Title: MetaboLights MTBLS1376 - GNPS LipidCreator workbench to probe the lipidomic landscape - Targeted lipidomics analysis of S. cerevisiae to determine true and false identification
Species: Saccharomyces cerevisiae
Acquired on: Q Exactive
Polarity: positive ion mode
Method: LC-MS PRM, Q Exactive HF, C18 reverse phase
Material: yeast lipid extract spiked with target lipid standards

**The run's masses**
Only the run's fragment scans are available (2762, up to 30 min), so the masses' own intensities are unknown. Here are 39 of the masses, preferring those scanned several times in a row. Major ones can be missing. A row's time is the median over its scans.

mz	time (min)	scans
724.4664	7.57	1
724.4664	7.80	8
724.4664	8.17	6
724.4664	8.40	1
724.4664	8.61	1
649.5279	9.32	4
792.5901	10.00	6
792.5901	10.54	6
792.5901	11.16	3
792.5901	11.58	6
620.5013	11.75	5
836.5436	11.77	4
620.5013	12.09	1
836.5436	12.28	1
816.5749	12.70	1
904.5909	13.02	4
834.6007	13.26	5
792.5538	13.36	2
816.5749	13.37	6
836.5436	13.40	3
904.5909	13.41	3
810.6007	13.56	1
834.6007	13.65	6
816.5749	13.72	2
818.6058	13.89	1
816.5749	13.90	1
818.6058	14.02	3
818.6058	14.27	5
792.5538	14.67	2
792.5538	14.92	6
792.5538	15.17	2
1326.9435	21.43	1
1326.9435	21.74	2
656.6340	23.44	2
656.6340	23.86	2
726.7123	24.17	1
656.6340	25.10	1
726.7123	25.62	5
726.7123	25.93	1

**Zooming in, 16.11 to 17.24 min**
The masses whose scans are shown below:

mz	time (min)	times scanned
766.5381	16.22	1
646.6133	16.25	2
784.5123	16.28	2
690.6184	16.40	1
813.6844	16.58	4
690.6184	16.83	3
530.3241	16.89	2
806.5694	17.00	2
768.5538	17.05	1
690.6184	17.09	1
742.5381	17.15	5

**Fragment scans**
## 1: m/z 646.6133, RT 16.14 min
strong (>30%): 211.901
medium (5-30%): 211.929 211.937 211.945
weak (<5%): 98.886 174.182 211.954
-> Likely inorganic or metal-containing ion. (p = 0.65)

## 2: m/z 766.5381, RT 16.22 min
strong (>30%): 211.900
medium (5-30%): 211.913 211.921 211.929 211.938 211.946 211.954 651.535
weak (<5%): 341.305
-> Tentative composition C43H77NO8P+. Some main peaks are unassigned, so the spectrum may be mixed.

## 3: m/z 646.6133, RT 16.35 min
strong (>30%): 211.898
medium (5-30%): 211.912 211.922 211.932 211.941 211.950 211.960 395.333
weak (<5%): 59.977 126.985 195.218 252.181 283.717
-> Likely inorganic or metal-containing ion. (p = 0.80)

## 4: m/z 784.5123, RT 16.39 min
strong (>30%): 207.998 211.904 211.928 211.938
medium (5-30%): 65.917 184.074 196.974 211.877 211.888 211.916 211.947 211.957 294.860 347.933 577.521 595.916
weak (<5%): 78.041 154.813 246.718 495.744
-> Tentative composition C42H75NO10P+. Some main peaks are unassigned, so the spectrum may be mixed.

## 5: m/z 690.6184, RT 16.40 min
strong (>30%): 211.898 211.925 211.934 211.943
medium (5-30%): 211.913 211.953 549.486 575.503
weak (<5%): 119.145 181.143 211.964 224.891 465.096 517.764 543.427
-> Likely inorganic or metal-containing ion. (p = 0.80)

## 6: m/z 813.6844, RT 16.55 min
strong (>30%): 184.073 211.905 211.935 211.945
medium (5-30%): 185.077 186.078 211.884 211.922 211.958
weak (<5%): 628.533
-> Likely formula C47H93N2O6P ([M+H]+, ion C47H94N2O6P+). Some main peaks are unassigned, so the spectrum may be mixed.

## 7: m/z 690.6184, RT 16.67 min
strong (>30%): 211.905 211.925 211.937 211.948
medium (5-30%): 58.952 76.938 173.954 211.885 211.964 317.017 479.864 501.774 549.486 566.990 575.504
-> Likely inorganic or metal-containing ion. (p = 0.80)

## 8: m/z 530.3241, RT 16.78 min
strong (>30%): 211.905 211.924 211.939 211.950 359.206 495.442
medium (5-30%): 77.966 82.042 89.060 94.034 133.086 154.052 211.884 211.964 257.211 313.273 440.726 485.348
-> Low-mass fragments fit 133.086 C6H13O3+, 89.060 C4H9O2+.

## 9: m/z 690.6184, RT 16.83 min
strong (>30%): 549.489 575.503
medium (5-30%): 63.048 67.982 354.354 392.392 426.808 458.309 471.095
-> Likely inorganic or metal-containing ion. A better scan would help confirm this. (p = 0.78)

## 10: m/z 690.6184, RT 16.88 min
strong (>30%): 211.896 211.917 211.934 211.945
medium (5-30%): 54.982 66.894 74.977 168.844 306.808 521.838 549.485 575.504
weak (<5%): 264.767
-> Likely inorganic or metal-containing ion. (p = 0.80)

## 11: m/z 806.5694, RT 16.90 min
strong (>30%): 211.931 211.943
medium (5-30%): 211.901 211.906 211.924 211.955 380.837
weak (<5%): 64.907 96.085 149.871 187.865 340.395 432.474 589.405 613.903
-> Tentative composition C46H81NO8P+. A better scan would help confirm this. Some main peaks are unassigned, so the spectrum may be mixed.

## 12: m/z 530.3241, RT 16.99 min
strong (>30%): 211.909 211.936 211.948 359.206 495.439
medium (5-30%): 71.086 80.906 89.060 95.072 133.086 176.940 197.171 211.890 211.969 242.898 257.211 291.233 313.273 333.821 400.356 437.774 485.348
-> Low-mass fragments fit 133.086 C6H13O3+, 89.060 C4H9O2+, 71.086 C5H11+. Commonly read as 133.086 (polyethylene glycol unit), though other structures fit.

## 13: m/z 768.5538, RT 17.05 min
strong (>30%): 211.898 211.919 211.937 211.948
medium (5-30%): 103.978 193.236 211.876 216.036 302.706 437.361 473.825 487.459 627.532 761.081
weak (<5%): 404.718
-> Tentative composition C43H79NO8P+. A better scan would help confirm this. Some main peaks are unassigned, so the spectrum may be mixed.

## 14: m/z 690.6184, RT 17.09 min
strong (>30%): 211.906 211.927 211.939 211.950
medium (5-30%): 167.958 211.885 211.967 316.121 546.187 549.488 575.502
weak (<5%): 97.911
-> Likely inorganic or metal-containing ion. A better scan would help confirm this. (p = 0.78)

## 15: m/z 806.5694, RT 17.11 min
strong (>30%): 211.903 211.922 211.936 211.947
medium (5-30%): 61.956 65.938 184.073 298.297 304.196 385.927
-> Tentative composition C46H81NO8P+. Some main peaks are unassigned, so the spectrum may be mixed.

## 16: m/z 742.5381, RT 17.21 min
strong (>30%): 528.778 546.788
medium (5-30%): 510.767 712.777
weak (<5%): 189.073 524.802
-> Tentative composition C41H77NO8P+. This spectrum alone may not be enough to confirm it. Some main peaks are unassigned, so the spectrum may be mixed.

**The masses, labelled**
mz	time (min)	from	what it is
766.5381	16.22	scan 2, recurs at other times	tentatively C43H77NO8P+ (the spectrum may be mixed) (perhaps background, or a peak's tail)
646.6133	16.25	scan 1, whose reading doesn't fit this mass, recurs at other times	unknown (perhaps background, or a peak's tail)
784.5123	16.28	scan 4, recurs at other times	tentatively C42H75NO10P+ (the spectrum may be mixed) (perhaps background, or a peak's tail)
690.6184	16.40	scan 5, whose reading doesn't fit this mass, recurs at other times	unknown (perhaps background, or a peak's tail)
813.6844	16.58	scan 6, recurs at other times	probably C47H93N2O6P [M+H]+ (the spectrum may be mixed) (perhaps background, or a peak's tail)
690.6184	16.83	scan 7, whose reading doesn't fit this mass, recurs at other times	unknown (perhaps background, or a peak's tail)
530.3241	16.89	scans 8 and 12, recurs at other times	unknown (perhaps background, or a peak's tail)
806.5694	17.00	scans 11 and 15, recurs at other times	tentatively C46H81NO8P+ (the spectrum may be mixed) (perhaps background, or a peak's tail)
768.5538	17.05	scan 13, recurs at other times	tentatively C43H79NO8P+ (the spectrum may be mixed) (perhaps background, or a peak's tail)
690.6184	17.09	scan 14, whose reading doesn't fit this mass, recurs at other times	unknown (perhaps background, or a peak's tail)
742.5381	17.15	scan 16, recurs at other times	tentatively C41H77NO8P+ (the spectrum may be mixed) (perhaps background, or a peak's tail)